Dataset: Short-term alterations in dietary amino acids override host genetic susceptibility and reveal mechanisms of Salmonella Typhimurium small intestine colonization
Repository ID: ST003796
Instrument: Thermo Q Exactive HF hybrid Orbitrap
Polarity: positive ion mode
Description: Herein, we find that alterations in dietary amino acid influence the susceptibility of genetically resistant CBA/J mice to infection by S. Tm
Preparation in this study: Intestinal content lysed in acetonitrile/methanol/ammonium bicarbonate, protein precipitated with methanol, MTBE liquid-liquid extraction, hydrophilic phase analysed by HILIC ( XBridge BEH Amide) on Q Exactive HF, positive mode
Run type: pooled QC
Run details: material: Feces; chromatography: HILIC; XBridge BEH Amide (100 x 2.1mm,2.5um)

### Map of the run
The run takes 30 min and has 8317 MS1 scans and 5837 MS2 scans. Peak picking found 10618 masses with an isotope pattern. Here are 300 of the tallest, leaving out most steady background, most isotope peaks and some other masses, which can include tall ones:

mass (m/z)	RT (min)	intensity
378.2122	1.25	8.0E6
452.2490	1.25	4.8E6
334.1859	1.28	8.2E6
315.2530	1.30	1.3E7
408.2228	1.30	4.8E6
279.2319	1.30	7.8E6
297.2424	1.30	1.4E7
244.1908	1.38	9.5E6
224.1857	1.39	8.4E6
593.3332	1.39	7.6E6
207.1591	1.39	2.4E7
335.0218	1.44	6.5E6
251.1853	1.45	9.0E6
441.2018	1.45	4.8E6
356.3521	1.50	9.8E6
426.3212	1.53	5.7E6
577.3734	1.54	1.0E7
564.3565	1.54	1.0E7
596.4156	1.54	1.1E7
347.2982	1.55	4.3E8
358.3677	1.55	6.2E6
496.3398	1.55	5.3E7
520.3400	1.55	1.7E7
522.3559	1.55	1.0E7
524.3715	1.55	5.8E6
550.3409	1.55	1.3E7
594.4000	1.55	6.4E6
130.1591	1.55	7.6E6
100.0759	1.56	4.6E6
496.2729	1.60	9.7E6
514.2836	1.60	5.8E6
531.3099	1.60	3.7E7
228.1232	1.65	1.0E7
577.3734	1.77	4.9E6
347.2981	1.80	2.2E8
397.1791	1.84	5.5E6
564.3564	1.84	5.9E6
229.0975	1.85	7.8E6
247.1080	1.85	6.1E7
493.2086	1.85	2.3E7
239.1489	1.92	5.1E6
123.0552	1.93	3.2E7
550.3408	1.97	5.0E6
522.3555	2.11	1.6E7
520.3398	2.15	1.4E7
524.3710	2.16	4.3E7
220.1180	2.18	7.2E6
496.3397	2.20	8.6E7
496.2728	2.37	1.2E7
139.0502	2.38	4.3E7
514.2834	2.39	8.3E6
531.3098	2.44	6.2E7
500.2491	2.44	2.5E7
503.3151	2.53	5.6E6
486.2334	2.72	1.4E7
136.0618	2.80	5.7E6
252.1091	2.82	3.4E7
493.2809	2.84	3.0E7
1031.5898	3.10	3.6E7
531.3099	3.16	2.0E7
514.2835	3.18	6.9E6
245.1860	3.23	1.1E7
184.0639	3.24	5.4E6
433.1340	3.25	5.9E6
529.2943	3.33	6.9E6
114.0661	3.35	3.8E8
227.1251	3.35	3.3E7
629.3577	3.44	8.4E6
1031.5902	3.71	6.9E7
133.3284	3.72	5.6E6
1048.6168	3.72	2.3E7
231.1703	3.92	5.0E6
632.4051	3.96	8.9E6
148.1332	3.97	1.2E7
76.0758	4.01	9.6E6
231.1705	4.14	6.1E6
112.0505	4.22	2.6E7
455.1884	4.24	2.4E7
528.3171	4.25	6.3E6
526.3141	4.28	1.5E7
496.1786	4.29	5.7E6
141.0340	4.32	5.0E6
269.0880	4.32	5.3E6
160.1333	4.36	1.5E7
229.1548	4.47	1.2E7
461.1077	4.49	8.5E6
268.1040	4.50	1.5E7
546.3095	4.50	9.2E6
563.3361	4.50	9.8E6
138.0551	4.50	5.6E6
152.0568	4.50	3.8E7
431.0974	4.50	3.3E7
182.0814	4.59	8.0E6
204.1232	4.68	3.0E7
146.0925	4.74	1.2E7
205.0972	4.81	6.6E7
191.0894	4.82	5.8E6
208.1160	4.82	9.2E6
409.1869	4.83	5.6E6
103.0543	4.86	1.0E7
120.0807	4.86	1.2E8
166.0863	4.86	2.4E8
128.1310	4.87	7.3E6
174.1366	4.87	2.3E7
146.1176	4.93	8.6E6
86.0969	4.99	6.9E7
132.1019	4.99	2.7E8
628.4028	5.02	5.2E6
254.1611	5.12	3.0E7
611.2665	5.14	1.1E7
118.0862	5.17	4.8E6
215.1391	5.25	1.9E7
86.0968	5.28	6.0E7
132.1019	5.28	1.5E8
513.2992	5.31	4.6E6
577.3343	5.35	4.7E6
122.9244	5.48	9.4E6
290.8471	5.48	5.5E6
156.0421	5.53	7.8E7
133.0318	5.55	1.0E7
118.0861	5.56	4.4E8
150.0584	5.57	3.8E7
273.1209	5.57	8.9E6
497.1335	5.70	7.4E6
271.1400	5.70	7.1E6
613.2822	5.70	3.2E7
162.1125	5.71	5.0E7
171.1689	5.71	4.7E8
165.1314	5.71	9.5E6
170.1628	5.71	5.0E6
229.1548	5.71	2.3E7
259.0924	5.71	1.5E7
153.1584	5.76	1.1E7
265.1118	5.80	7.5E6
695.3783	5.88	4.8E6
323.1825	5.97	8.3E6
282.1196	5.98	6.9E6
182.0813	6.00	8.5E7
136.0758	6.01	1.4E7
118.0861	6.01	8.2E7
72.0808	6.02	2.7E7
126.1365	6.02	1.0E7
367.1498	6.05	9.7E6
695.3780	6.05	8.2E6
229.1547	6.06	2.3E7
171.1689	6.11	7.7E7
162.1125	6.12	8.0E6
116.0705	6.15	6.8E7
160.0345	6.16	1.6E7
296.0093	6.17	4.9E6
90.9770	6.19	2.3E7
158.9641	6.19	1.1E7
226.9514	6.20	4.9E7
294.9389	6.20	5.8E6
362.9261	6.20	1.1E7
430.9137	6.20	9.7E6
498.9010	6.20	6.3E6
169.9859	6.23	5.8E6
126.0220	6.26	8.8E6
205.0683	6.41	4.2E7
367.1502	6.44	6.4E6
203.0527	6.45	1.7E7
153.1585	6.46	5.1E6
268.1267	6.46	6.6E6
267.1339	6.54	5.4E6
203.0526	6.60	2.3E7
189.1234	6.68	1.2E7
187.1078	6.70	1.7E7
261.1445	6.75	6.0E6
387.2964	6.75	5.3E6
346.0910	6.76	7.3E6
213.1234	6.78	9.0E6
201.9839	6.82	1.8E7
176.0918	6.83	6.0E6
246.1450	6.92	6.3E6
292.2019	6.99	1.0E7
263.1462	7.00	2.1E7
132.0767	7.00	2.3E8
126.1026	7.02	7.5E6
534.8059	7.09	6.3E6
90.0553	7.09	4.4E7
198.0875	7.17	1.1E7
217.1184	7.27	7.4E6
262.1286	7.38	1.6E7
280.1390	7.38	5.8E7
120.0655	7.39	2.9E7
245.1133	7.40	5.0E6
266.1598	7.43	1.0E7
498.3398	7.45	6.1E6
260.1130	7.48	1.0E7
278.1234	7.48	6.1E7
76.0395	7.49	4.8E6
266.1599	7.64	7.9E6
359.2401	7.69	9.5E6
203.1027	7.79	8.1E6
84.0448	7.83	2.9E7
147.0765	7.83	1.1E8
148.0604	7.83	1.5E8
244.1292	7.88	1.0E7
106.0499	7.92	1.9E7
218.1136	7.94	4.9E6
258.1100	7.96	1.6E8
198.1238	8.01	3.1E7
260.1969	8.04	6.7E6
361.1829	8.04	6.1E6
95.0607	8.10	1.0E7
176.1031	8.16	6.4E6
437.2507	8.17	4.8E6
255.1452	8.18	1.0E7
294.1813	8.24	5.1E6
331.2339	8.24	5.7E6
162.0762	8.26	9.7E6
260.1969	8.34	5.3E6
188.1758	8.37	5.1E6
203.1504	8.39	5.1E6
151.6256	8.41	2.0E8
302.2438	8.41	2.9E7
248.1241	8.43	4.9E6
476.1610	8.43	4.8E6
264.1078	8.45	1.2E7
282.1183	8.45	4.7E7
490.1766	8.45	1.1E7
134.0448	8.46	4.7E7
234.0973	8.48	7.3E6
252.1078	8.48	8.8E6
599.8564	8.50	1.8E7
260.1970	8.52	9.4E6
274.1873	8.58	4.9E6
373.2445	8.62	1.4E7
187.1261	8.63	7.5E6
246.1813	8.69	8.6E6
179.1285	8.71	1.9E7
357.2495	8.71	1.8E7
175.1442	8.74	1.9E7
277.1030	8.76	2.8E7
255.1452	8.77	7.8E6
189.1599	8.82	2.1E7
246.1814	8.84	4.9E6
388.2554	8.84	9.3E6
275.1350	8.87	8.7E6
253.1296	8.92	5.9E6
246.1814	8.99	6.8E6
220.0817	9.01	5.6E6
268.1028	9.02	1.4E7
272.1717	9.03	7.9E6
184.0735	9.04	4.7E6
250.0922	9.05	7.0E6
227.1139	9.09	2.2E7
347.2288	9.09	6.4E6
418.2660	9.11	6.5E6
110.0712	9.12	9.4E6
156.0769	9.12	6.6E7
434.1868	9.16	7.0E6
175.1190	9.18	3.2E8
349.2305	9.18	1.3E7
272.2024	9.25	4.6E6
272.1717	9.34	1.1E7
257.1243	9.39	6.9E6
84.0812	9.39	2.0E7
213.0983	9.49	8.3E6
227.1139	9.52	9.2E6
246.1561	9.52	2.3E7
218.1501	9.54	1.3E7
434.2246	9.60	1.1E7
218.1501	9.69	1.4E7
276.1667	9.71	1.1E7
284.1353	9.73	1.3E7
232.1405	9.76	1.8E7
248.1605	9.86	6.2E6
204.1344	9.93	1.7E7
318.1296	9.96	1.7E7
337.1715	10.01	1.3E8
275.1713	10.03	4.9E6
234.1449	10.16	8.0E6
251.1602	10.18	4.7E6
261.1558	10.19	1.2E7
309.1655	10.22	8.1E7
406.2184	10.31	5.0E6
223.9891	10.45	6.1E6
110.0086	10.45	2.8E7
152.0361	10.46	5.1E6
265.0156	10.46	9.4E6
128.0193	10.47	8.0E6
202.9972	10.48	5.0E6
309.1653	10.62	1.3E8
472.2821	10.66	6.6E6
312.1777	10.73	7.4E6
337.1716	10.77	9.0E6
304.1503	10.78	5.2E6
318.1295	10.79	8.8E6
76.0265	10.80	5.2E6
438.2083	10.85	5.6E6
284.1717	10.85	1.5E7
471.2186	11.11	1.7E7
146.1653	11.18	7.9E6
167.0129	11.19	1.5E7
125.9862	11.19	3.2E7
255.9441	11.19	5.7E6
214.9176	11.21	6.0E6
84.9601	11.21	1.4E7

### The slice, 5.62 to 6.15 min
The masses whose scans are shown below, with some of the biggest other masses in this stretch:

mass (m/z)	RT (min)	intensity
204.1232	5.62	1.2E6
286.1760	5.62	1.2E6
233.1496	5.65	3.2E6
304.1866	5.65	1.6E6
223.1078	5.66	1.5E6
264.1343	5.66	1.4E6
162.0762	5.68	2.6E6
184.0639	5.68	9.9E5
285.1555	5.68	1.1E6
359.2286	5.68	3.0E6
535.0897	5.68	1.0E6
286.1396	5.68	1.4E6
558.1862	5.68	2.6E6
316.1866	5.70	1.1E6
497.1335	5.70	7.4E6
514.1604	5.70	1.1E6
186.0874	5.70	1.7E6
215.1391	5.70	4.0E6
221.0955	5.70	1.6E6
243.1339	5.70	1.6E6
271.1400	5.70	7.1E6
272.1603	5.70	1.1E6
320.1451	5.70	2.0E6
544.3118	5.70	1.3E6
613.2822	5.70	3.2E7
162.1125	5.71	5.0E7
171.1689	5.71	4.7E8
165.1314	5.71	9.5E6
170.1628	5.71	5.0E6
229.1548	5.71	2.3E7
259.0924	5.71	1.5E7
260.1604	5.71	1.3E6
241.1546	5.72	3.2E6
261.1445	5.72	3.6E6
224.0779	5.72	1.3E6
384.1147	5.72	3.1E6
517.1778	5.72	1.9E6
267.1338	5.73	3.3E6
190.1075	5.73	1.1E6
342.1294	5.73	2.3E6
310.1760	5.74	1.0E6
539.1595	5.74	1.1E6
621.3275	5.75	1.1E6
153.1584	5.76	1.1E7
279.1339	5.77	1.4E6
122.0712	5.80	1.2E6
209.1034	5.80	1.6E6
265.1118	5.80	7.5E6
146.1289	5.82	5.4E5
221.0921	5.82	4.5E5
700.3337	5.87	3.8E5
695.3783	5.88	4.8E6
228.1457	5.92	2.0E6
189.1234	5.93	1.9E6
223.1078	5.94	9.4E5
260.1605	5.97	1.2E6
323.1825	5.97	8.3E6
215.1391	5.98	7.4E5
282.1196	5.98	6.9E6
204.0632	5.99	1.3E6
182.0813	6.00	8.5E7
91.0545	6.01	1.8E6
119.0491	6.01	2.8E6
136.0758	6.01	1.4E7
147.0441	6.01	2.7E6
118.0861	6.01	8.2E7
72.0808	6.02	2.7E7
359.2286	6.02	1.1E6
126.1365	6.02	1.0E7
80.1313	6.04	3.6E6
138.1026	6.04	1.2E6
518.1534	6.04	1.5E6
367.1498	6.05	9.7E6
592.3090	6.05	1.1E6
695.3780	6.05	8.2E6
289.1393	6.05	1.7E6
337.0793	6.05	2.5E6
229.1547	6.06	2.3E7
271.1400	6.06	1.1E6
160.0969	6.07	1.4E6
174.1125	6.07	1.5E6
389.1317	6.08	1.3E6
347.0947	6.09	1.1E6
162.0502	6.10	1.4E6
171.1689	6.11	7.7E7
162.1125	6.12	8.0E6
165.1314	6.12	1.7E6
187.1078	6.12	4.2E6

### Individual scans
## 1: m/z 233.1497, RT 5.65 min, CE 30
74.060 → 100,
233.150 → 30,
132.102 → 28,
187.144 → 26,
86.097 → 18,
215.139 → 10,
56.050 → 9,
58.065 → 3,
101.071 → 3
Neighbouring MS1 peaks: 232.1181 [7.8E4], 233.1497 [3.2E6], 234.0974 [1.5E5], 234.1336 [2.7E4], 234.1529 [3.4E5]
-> Likely formula C10H20N2O4 ([M+H]+, ion C10H21N2O4+).
Assigned peaks: 56.050: C3H6N+; 74.060: C3H8NO+; 86.097: C5H12N+; 132.102: C6H14NO2+; 187.144: C9H19N2O2+ (CH2O2 lost); 215.139: C10H19N2O3+ (H2O lost); 233.150: C10H21N2O4+ precursor

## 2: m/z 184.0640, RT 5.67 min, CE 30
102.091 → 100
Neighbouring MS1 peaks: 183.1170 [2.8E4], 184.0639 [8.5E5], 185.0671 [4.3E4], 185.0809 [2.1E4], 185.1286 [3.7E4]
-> Tentative composition C5H14NO4S+. Class: Organic sulfonic acids and derivatives.
Assigned peaks: 102.091: C5H12NO+ (H2O3S lost)
Ranked candidates for C5H14NO4S [M]+: (2-hydroxy-2-sulfoethyl)-trimethylazanium, C[N+](C)(C)CC(O)S(=O)(=O)O (21%); none of these (79%)

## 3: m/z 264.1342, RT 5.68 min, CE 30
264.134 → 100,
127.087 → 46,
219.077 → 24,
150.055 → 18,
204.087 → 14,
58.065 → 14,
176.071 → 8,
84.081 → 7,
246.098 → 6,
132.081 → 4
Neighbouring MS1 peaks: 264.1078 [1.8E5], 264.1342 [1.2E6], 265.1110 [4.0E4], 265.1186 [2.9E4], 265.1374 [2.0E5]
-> Tentatively Glycyl-phenylalanine, NCC(=O)NC(Cc1ccccc1)C(=O)O or a related isomer (C11H14N2O3, [M+CH3CN+H]+). Another ion of the same compound would help confirm this.
Assigned peaks: 58.065: C3H8N+; 84.081: C5H10N+; 127.087: C6H11N2O+; 132.081: C9H10N+; 150.055: C8H8NO2+; 176.071: C10H10NO2+ (C3H8N2O lost); 219.077: C11H11N2O3+ (C2H7N lost); 264.134: C13H18N3O3+ precursor

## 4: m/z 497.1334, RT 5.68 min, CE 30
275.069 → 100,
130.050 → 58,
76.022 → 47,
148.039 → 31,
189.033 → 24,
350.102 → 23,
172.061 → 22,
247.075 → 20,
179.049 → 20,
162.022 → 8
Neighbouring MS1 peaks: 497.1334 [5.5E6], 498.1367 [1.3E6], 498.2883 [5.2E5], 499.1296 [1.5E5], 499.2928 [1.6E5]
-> Likely formula C20H24N4O9S ([M+H]+, ion C20H25N4O9S+).
Assigned peaks: 76.022: C2H6NS+; 130.050: C5H8NO3+; 148.039: C8H6NO2+; 162.022: C5H8NO3S+; 172.061: C7H10NO4+; 275.069: C10H15N2O5S+; 350.102: C12H20N3O7S+

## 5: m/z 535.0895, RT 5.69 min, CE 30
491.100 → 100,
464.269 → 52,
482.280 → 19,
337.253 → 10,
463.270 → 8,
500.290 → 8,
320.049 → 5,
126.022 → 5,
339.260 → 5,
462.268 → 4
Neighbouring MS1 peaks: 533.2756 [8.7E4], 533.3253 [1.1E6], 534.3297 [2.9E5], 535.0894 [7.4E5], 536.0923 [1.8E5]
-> Appears at about the same time as scan 4, and together they fit one molecule, C20H24N4O9S, as [M+H]+ there and [M+K]+ here. The ion is then C20H24KN4O9S+.
Assigned peaks: 126.022: C2H8NO3S+; 491.100: C19H24KN4O7S+ (CO2 lost)

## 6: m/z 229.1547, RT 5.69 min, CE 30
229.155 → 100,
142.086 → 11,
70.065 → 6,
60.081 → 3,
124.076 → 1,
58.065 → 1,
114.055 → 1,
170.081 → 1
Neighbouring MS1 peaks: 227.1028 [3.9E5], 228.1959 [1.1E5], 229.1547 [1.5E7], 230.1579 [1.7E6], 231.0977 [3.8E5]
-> Likely Tmap, CC(C(=O)N1CCCC1C(=O)[O-])[N+](C)(C)C (C11H21N2O3, [M]+).
Assigned peaks: 58.065: C3H8N+; 60.081: C3H10N+ protonated trimethylamine; 70.065: C4H8N+ pyrrolinium (proline/pyrrolidine immonium); 114.055: C5H8NO2+; 124.076: C7H10NO+; 142.086: C7H12NO2+ (C4H9NO lost); 170.081: C8H12NO3+ (C3H9N lost); 229.155: C11H21N2O3+ precursor
Ranked candidates for C11H20N2O3 [M]+: Tmap, CC(C(=O)N1CCCC1C(=O)[O-])[N+](C)(C)C (71%); none of these (29%)

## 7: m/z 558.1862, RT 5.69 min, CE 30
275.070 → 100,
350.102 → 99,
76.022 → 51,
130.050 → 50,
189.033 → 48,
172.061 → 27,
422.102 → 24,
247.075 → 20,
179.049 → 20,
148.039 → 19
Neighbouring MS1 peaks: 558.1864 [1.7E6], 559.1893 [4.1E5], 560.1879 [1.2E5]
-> Fragments with one fitting formula: 172.061 C7H10NO4+, 130.050 C5H8NO3+.

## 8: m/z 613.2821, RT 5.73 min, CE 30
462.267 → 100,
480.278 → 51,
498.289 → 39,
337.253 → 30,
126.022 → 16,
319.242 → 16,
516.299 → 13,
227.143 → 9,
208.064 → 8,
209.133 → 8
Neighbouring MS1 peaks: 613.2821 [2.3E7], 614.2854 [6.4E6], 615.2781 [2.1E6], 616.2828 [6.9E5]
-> The ion is C26H49N2O10S2+.

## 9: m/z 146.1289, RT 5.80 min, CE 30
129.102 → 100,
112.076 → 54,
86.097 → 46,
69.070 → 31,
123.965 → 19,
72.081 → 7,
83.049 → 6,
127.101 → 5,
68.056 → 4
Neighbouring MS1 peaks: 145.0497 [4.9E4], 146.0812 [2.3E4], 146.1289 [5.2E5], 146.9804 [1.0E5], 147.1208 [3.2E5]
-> Likely formula C6H15N3O ([M+H]+, ion C6H16N3O+).
Assigned peaks: 69.070: C5H9+ (CH7N3O lost); 72.081: C4H10N+ (C2H6N2O lost); 86.097: C5H12N+ (CH4N2O lost); 129.102: C6H13N2O+ (NH3 lost)
Ranked candidates for C6H15N3O [M+H]+: 5-aminopentylurea, NCCCCCNC(N)=O (in silico) (18%); none of these (82%)

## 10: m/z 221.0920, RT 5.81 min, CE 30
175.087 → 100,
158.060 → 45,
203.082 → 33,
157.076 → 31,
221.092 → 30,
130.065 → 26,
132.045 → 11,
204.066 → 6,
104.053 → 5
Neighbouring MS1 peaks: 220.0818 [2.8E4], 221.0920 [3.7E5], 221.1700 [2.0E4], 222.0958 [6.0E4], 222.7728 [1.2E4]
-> [M+H]+ of C11H12N2O3; best candidate, uncertain: Oxindolylalanine, NC(CC1C(=O)Nc2ccccc21)C(=O)O.
Assigned peaks: 130.065: C9H8N+ (C2H5NO3 lost); 132.045: C8H6NO+ (C3H7NO2 lost); 157.076: C10H9N2+ (CH2O2 + H2O lost); 158.060: C10H8NO+ (CH5NO2 lost); 175.087: C10H11N2O+ (CH2O2 lost); 203.082: C11H11N2O2+ (H2O lost); 204.066: C11H10NO3+ (NH3 lost); 221.092: C11H13N2O3+ precursor
Ranked candidates for C11H12N2O3 [M+H]+: Oxindolylalanine, NC(CC1C(=O)Nc2ccccc21)C(=O)O (64%); O=C(O)C1CC2c3ccccc3NOC2N1 (4%); 2-(3-amino-2-oxo-3,4-dihydro-1H-quinolin-4-yl)acetic acid, NC1C(=O)Nc2ccccc2C1CC(=O)O (4%); O=C(O)C1CC2(O)c3ccccc3NC2N1 (3%); none of these (25%)

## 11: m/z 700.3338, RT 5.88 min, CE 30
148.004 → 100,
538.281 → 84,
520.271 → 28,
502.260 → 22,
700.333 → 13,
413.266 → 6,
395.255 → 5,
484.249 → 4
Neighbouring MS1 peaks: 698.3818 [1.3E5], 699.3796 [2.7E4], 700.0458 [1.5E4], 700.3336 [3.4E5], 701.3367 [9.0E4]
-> Tentatively CC(CCC(=O)NCCS(=O)(=O)O)C1CCC2C3C(O)CC4CC(OC5OC(CO)C(O)C(O)C5O)CCC4(C)C3CC(O)C12C or a related isomer (C32H55NO12S, [M+Na]+). Class: Steroids and steroid derivatives.
Assigned peaks: 413.266: C24H38NaO4+; 502.260: C26H41NNaO5S+; 520.271: C26H43NNaO6S+; 538.281: C26H45NNaO7S+; 700.333: C32H55NNaO12S+ precursor

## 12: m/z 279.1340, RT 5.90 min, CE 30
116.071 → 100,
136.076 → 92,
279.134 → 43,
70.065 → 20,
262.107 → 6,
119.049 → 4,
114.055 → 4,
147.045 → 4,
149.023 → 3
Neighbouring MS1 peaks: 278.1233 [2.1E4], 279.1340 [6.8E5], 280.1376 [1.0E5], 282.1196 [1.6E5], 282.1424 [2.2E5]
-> tyrosyl-proline, C14H18N2O4, [M+H]+, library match (level 2). SMILES OC(=O)C1CCCN1C(=O)C(N)Cc1ccc(O)cc1.
Assigned peaks: 70.065: C4H8N+ pyrrolinium (proline/pyrrolidine immonium); 114.055: C5H8NO2+ (*N1CCCC1C(=O)O); 116.071: C5H10NO2+ (*N1CCCC1C(=O)O); 119.049: C8H7O+; 136.076: C8H10NO+ tyrosine immonium; 147.045: C9H7O2+; 262.107: C14H16NO4+ (NH3 lost); 279.134: C14H19N2O4+ precursor

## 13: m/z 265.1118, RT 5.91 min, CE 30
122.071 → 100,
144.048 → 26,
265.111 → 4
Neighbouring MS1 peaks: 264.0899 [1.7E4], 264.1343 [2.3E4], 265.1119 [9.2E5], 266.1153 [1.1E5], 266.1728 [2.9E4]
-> The ion is C12H17N4OS+.
Assigned peaks: 122.071: C6H8N3+; 144.048: C6H10NOS+; 265.111: C12H17N4OS+ precursor

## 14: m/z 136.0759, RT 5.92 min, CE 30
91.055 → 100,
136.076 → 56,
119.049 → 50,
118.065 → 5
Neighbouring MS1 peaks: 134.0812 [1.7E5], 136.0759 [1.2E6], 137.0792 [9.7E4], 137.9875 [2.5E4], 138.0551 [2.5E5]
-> The ion is C8H10NO+. Possibly formed in the source.
Assigned peaks: 91.055: C7H7+ (CH3NO lost); 118.065: C8H8N+ (H2O lost); 119.049: C8H7O+ (NH3 lost); 136.076: C8H10NO+ precursor

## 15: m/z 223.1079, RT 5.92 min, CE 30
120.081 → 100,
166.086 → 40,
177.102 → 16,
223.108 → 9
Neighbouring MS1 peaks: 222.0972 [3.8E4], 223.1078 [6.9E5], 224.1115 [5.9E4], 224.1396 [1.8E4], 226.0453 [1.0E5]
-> [M+H]+ of C11H14N2O3: Glycyl-phenylalanine, NCC(=O)NC(Cc1ccccc1)C(=O)O, or an isomer much like it.
Assigned peaks: 120.081: C8H10N+; 166.086: C9H12NO2+ (C2H3NO lost); 177.102: C10H13N2O+ (CH2O2 lost); 223.108: C11H15N2O3+ precursor

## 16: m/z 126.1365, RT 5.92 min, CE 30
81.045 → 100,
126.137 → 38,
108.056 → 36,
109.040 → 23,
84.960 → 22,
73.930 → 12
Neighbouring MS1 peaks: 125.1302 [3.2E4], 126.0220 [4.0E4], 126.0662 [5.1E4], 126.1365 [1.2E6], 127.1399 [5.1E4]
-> No annotation.

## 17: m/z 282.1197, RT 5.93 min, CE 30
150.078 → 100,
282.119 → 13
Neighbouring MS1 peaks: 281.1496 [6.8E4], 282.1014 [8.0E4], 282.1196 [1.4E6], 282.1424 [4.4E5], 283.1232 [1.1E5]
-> The ion is C11H16N5O4+.
Assigned peaks: 150.078: C6H8N5+; 282.119: C11H16N5O4+ precursor

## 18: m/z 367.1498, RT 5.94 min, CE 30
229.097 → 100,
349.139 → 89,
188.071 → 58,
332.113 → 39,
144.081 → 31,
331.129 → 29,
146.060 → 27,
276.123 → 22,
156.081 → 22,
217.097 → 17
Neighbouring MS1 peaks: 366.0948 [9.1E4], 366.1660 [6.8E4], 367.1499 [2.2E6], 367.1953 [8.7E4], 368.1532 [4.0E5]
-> Formula C17H22N2O7, ion [M+H]+. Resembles 1-beta-D-Glucopyranosyl-L-tryptophan (NC(Cc1cn(C2OC(CO)C(O)C(O)C2O)c2ccccc12)C(=O)O) but not peak for peak; possibly an isomer.
Assigned peaks: 144.081: C10H10N+; 146.060: C9H8NO+; 156.081: C11H10N+; 188.071: C11H10NO2+; 229.097: C13H13N2O2+; 276.123: C15H18NO4+ (C2H5NO3 lost); 332.113: C17H18NO6+ (H2O + NH3 lost)

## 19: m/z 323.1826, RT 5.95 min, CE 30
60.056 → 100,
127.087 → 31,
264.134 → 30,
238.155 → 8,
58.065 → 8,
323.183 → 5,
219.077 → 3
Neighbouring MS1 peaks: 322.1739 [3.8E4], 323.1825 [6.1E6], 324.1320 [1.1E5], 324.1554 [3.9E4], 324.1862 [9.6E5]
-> Tentative composition C14H23N6O3+.
Assigned peaks: 58.065: C3H8N+; 127.087: C6H11N2O+; 238.155: C12H20N3O2+ (C2H3N3O lost); 264.134: C13H18N3O3+ (CH5N3 lost); 323.183: C14H23N6O3+ precursor

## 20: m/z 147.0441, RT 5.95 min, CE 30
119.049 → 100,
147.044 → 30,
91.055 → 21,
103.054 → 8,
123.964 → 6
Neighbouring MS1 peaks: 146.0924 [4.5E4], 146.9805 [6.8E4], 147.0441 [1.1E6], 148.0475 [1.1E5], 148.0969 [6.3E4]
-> The ion is C9H7O2+. Possibly formed in the source.
Assigned peaks: 91.055: C7H7+ (C2O2 lost); 103.054: C8H7+ (CO2 lost); 119.049: C8H7O+ (CO lost); 147.044: C9H7O2+ precursor

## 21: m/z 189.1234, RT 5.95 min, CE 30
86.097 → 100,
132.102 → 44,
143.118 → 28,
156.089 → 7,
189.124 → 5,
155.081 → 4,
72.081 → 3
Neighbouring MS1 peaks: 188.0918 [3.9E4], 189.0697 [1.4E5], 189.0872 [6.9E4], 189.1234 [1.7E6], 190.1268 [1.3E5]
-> Likely formula C8H16N2O3 ([M+H]+, ion C8H17N2O3+).
Assigned peaks: 86.097: C5H12N+; 132.102: C6H14NO2+ (C2H3NO lost); 143.118: C7H15N2O+ (CH2O2 lost); 189.124: C8H17N2O3+ precursor
Ranked candidates for C8H16N2O3 [M+H]+: Gly-Ile, CCC(C)C(NC(=O)CN)C(=O)O (16%); Gly-Leu, CC(C)CC(NC(=O)CN)C(=O)O (12%); none of these (72%)

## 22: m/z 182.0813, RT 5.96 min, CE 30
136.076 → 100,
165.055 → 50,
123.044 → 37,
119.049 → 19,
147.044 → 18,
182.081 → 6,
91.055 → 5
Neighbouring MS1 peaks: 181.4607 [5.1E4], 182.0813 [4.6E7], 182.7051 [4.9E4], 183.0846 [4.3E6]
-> Putatively Tyrosine (C9H11NO3, [M+H]+): NC(Cc1ccc(O)cc1)C(=O)O.
Assigned peaks: 91.055: C7H7+ (C2H5NO3 lost); 119.049: C8H7O+ (CH5NO2 lost); 123.044: C7H7O2+ (C2H5NO lost); 136.076: C8H10NO+ (CH2O2 lost); 147.044: C9H7O2+ (H2O + NH3 lost); 165.055: C9H9O3+ (NH3 lost); 182.081: C9H12NO3+ precursor

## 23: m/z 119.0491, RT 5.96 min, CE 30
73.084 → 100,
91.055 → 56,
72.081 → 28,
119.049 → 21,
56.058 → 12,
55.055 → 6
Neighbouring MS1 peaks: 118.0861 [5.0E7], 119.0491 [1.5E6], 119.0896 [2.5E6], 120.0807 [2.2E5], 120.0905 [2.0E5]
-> Elutes with scan 22, whose fragments include this mass, so it may be a piece formed before the scan. From this scan alone: The ion is C8H7O+. Some main peaks are unassigned, so the spectrum may be mixed. The spectrum may be mixed.

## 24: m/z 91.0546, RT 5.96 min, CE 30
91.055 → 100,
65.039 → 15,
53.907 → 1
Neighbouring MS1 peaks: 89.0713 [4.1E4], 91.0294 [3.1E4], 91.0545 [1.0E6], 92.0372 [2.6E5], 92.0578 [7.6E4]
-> Elutes with scan 14, whose fragments include this mass, so it may be a piece formed before the scan. Going by this scan only: The ion is C7H7+. Possibly formed in the source.
Assigned peaks: 65.039: C5H5+ (C2H2 lost); 91.055: C7H7+ precursor

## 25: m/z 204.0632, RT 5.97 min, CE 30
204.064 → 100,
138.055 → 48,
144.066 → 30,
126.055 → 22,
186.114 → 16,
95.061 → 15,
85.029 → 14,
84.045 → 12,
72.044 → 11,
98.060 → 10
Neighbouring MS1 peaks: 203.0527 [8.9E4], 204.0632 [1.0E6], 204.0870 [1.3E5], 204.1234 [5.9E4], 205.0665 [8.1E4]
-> Comes out with scan 22, and together they fit one molecule, C9H11NO3, as [M+H]+ there and [M+Na]+ here. Likely Tyrosine, NC(Cc1ccc(O)cc1)C(=O)O (C9H11NO3, [M+Na]+). Class: Carboxylic acids and derivatives. Another ion of the same compound would help confirm this.
Assigned peaks: 72.044: C3H6NO+; 84.045: C4H6NO+; 85.029: C4H5O2+; 98.060: C5H8NO+; 126.055: C6H8NO2+ (C3H3NaO lost); 138.055: C7H8NO2+ (C2H3NaO lost); 144.066: C6H10NO3+ (C3HNa lost); 204.064: C9H11NNaO3+ precursor

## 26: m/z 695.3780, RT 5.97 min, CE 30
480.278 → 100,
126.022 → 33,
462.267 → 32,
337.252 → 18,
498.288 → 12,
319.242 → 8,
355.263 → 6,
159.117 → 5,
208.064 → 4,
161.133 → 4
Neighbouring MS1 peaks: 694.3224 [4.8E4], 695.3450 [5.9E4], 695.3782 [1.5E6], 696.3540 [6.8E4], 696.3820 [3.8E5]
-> Likely formula C32H55NO12S ([M+NH4]+, ion C32H59N2O12S+).

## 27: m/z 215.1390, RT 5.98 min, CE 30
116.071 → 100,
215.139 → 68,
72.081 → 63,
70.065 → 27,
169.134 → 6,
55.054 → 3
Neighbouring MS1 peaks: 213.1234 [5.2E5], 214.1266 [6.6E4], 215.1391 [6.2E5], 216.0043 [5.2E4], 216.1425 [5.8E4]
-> Level 2: Valylproline | C10H18N2O3 | [M+H]+ | C1CC(C(=O)O)N(C(=O)C(N)C(C)C)C1.
Assigned peaks: 55.054: C4H7+; 70.065: C4H8N+ pyrrolinium (proline/pyrrolidine immonium); 72.081: C4H10N+ valine immonium; 116.071: C5H10NO2+ (*N1CCCC1C(=O)O); 215.139: C10H19N2O3+ precursor

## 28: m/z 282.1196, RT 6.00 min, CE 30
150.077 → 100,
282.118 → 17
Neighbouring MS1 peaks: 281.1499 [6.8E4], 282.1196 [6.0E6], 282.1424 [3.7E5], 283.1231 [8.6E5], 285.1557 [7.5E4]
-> Tentative composition C11H16N5O4+. A better scan would help confirm this.
Assigned peaks: 150.077: C6H8N5+; 282.118: C11H16N5O4+ precursor

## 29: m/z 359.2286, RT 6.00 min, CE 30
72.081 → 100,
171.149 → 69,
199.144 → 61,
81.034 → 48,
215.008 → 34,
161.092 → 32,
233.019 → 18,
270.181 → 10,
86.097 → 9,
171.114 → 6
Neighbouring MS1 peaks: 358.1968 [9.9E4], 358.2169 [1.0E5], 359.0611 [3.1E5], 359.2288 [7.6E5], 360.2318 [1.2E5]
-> Tentatively CC(NC(=O)C(C)NC(=O)C(NC(=O)C(N)C(C)C)C(C)C)C(=O)O or a related isomer (C16H30N4O5, [M+H]+).
Assigned peaks: 72.081: C4H10N+; 81.034: C5H5O+; 86.097: C5H12N+; 161.092: C6H13N2O3+; 171.114: C8H15N2O2+; 171.149: C9H19N2O+; 199.144: C10H19N2O2+; 270.181: C13H24N3O3+ (C3H7NO2 lost)

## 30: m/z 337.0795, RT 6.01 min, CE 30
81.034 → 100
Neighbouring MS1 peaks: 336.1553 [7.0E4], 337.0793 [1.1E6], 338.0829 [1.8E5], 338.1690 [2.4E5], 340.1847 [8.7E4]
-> Likely formula C11H17N2O8P ([M+H]+, ion C11H18N2O8P+).
Assigned peaks: 81.034: C5H5O+
Ranked candidates for C11H17N2O8P [M+H]+: COP(=O)(O)OCC1OC(n2cc(C)c(=O)[nH]c2=O)CC1O (10%); COC1CC(n2cc(C)c(=O)[nH]c2=O)OC1COP(=O)(O)O (10%); Cc1cn(C2CC(O)C(COCP(=O)(O)O)O2)c(=O)[nH]c1=O (3%); none of these (77%)

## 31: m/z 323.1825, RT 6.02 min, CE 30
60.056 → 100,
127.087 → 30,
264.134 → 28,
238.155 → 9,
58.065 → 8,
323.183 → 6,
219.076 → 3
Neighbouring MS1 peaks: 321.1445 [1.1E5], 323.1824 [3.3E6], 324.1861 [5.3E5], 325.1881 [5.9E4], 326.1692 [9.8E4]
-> Tentative composition C14H23N6O3+.
Assigned peaks: 58.065: C3H8N+; 127.087: C6H11N2O+; 238.155: C12H20N3O2+ (C2H3N3O lost); 264.134: C13H18N3O3+ (CH5N3 lost); 323.183: C14H23N6O3+ precursor

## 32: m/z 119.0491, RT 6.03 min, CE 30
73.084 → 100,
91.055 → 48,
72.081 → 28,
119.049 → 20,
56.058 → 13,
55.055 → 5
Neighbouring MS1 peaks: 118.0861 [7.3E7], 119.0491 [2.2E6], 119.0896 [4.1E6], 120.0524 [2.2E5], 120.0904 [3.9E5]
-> Appears at about the same time as scan 22, which has this ion among its fragments, so it may be a piece broken off in the ion source. Going by this scan only: The ion is C8H7O+. Some main peaks are unassigned, so the spectrum may be mixed. The spectrum may be mixed.

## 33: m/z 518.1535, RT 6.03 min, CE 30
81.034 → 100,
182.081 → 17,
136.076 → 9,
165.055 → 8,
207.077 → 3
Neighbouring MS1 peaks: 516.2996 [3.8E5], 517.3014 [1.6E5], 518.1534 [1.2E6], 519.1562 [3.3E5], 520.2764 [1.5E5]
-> Formula candidates: C25H25N3NaO8+ 0.54; C31H24N3O3S+ 0.16. Top candidate: [M+Na]+ of C25H25N3O8. Under C25H25N3NaO8+: peaks explained: 182.081 C9H12NO3+, 165.055 C9H9O3+, 136.076 C8H10NO+, 81.034 C5H5O+.

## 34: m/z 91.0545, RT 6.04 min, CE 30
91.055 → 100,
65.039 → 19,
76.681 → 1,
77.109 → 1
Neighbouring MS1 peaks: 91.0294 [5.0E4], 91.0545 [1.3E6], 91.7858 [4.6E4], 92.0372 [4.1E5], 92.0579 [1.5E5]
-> Appears at about the same time as scan 14, which has this ion among its fragments, so it may be a piece broken off in the ion source. Without that clue: The ion is C7H7+. Possibly formed in the source.
Assigned peaks: 65.039: C5H5+ (C2H2 lost); 91.055: C7H7+ precursor

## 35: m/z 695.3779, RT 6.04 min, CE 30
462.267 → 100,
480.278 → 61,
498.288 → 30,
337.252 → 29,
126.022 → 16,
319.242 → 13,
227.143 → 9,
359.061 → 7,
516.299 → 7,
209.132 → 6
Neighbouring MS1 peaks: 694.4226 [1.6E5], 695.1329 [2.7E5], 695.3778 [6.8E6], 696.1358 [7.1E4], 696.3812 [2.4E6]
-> The ion is C32H59N2O12S+.

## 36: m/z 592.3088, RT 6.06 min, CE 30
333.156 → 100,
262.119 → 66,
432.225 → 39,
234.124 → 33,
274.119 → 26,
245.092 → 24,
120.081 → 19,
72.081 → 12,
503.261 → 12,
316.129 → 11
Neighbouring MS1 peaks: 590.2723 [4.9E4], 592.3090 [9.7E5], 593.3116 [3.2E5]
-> Likely formula C27H41N7O8 ([M+H]+, ion C27H42N7O8+).
Assigned peaks: 72.081: C4H10N+; 120.081: C8H10N+; 234.124: C12H16N3O2+; 245.092: C13H13N2O3+; 262.119: C13H16N3O3+; 274.119: C14H16N3O3+; 316.129: C16H18N3O4+; 432.225: C21H30N5O5+; 503.261: C24H35N6O6+ (C3H7NO2 lost)
Ranked candidates for C27H41N7O8 [M+H]+: CC(NC(=O)C(C)NC(=O)C(NC(=O)C(C)NC(=O)C(Cc1ccccc1)NC(=O)C(N)CC(N)=O)C(C)C)C(=O)O (in silico) (17%); none of these (83%)

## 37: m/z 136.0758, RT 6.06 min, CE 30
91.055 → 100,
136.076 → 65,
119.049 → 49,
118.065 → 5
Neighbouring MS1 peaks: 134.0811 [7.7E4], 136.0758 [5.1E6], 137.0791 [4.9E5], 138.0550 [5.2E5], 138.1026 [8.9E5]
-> Appears at about the same time as scan 22, whose fragments include this mass, so it may be a piece broken off in the ion source. Without that clue: The ion is C8H10NO+. Possibly formed in the source.
Assigned peaks: 91.055: C7H7+ (CH3NO lost); 118.065: C8H8N+ (H2O lost); 119.049: C8H7O+ (NH3 lost); 136.076: C8H10NO+ precursor

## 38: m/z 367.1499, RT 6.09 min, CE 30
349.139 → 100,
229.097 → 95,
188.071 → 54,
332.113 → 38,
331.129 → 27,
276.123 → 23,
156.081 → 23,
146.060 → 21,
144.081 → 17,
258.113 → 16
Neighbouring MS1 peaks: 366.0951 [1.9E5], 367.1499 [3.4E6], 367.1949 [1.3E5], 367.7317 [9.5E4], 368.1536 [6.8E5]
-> Likely 1-beta-D-Glucopyranosyl-L-tryptophan, NC(Cc1cn(C2OC(CO)C(O)C(O)C2O)c2ccccc12)C(=O)O or a close isomer (C17H22N2O7, [M+H]+).
Assigned peaks: 144.081: C10H10N+; 146.060: C9H8NO+; 156.081: C11H10N+; 188.071: C11H10NO2+; 229.097: C13H13N2O2+; 258.113: C15H16NO3+; 276.123: C15H18NO4+ (C2H5NO3 lost); 331.129: C17H19N2O5+ (2 H2O lost); 332.113: C17H18NO6+ (H2O + NH3 lost); 349.139: C17H21N2O6+ (H2O lost)

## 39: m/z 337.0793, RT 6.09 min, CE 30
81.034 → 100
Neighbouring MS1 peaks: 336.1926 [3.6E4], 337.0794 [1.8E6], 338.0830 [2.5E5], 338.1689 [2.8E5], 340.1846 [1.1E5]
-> Likely formula C11H17N2O8P ([M+H]+, ion C11H18N2O8P+).
Assigned peaks: 81.034: C5H5O+
Ranked candidates for C11H17N2O8P [M+H]+: COP(=O)(O)OCC1OC(n2cc(C)c(=O)[nH]c2=O)CC1O (10%); COC1CC(n2cc(C)c(=O)[nH]c2=O)OC1COP(=O)(O)O (10%); Cc1cn(C2CC(O)C(COCP(=O)(O)O)O2)c(=O)[nH]c1=O (3%); none of these (77%)

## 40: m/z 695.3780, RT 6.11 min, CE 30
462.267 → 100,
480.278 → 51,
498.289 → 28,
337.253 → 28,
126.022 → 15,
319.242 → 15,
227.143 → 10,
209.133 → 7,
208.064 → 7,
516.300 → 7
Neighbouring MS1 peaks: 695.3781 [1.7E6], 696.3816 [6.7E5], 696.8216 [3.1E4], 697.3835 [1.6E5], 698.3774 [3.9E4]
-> The ion is C32H59N2O12S+.

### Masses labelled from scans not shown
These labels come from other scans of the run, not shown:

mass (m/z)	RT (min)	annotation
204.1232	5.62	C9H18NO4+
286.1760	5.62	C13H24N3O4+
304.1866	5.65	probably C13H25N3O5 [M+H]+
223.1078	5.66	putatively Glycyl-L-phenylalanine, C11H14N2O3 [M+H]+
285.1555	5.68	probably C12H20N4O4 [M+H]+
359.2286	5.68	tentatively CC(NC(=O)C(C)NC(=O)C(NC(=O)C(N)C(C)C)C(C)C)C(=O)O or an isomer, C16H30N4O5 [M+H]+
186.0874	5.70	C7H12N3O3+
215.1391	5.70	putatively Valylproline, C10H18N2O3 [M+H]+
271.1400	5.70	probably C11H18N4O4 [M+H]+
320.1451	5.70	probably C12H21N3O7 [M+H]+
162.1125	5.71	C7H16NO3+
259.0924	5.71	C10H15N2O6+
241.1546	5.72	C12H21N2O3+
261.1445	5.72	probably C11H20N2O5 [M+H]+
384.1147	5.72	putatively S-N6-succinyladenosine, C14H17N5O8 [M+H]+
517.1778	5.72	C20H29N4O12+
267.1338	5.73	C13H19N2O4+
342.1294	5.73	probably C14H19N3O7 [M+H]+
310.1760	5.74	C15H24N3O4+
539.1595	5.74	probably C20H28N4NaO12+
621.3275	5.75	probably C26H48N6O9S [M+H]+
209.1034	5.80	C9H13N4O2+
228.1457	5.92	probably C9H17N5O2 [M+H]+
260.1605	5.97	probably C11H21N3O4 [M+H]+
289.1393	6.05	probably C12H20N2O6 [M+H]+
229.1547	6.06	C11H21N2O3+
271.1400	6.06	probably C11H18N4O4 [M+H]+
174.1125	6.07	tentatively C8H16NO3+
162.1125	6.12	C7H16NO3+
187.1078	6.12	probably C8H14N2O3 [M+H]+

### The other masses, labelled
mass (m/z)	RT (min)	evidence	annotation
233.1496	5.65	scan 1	probably C10H20N2O4 [M+H]+
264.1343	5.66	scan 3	tentatively Glycyl-phenylalanine or an isomer, C11H14N2O3 [M+CH3CN+H]+
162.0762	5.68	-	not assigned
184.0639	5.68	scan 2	tentatively C5H14NO4S+
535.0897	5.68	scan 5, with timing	probably [M+K]+ of the molecule that gives 497.1335 (C20H24N4O9S)
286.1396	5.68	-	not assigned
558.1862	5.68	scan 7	not assigned
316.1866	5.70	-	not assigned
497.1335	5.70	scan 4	probably C20H24N4O9S [M+H]+
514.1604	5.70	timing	probably [M+NH4]+ of the molecule that gives 497.1335 (C20H24N4O9S)
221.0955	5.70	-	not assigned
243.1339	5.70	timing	probably [M+H-H2O]+ of the molecule that gives 261.1445 (C11H20N2O5)
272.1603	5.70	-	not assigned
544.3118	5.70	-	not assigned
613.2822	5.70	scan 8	probably C26H49N2O10S2+
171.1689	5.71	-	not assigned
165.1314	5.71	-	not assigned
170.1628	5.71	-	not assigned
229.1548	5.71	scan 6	likely Tmap, C11H21N2O3 [M]+
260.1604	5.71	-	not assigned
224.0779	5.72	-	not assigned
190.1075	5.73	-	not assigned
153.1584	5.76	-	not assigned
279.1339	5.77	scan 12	putatively tyrosyl-proline, C14H18N2O4 [M+H]+
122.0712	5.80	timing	probably an in-source fragment of the molecule that gives 265.1118 (C12H17N4OS+)
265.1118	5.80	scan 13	C12H17N4OS+
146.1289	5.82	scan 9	probably C6H15N3O [M+H]+
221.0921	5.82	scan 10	tentatively Oxindolylalanine, C11H12N2O3 [M+H]+
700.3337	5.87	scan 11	tentatively CC(CCC(=O)NCCS(=O)(=O)O)C1CCC2C3C(O)CC4CC(OC5OC(CO)C(O)C(O)C5O)CCC4(C)C3CC(O)C12C or an isomer, C32H55NO12S [M+Na]+
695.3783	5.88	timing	probably [M+NH4]+ of the molecule that gives 700.3337 (C32H55NO12S)
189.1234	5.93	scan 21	probably C8H16N2O3 [M+H]+
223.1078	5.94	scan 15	Glycyl-phenylalanine or an isomer, C11H14N2O3 [M+H]+
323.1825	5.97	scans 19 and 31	tentatively C14H23N6O3+
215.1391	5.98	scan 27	putatively Valylproline, C10H18N2O3 [M+H]+
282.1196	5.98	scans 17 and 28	C11H16N5O4+
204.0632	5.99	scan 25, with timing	probably [M+Na]+ of the molecule that gives 182.0813 (putatively Tyrosine)
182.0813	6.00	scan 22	putatively Tyrosine, C9H11NO3 [M+H]+
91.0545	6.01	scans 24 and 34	probably C7H7+
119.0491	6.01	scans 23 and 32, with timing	C8H7O+, probably an in-source fragment of the molecule that gives 182.0813 (putatively Tyrosine)
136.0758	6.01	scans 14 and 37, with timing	C8H10NO+, probably an in-source fragment of the molecule that gives 182.0813 (putatively Tyrosine)
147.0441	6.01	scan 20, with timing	C9H7O2+, probably an in-source fragment of the molecule that gives 182.0813 (putatively Tyrosine)
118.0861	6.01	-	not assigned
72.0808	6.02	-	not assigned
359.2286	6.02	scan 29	tentatively CC(NC(=O)C(C)NC(=O)C(NC(=O)C(N)C(C)C)C(C)C)C(=O)O or an isomer, C16H30N4O5 [M+H]+
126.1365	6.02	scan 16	not assigned
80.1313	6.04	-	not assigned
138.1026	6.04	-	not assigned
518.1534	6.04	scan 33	not assigned
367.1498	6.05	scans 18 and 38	likely 1-beta-D-Glucopyranosyl-L-tryptophan or an isomer, C17H22N2O7 [M+H]+
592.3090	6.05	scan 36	probably C27H41N7O8 [M+H]+
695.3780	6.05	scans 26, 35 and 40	probably C32H55NO12S [M+NH4]+
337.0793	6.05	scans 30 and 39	probably C11H17N2O8P [M+H]+
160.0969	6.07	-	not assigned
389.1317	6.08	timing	probably [M+Na]+ of the molecule that gives 367.1498 (likely 1-beta-D-Glucopyranosyl-L-tryptophan or an isomer)
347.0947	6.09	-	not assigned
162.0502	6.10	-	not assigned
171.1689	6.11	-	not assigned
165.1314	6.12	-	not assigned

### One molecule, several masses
- At 5.70 min, 3 masses probably come from one molecule, C20H24N4O9S: 497.1335 [M+H]+, 514.1604 [M+NH4]+ and 535.0897 [M+K]+.
- At 5.72 min, 2 masses probably come from one molecule, C11H20N2O5: 261.1445 [M+H]+ and 243.1339 [M+H-H2O]+.
- At 5.87 min, 2 masses probably come from one molecule, tentatively CC(CCC(=O)NCCS(=O)(=O)O)C1CCC2C3C(O)CC4CC(OC5OC(CO)C(O)C(O)C5O)CCC4(C)C3CC(O)C12C or an isomer (C32H55NO12S): 700.3337 [M+Na]+ and 695.3783 [M+NH4]+.
- At 6.00 min, 5 masses probably come from one molecule, putatively Tyrosine (C9H11NO3): 182.0813 [M+H]+, 204.0632 [M+Na]+, 119.0491 fragment, 136.0758 fragment and 147.0441 fragment.
- At 6.05 min, 2 masses probably come from one molecule, likely 1-beta-D-Glucopyranosyl-L-tryptophan or an isomer (C17H22N2O7): 367.1498 [M+H]+ and 389.1317 [M+Na]+.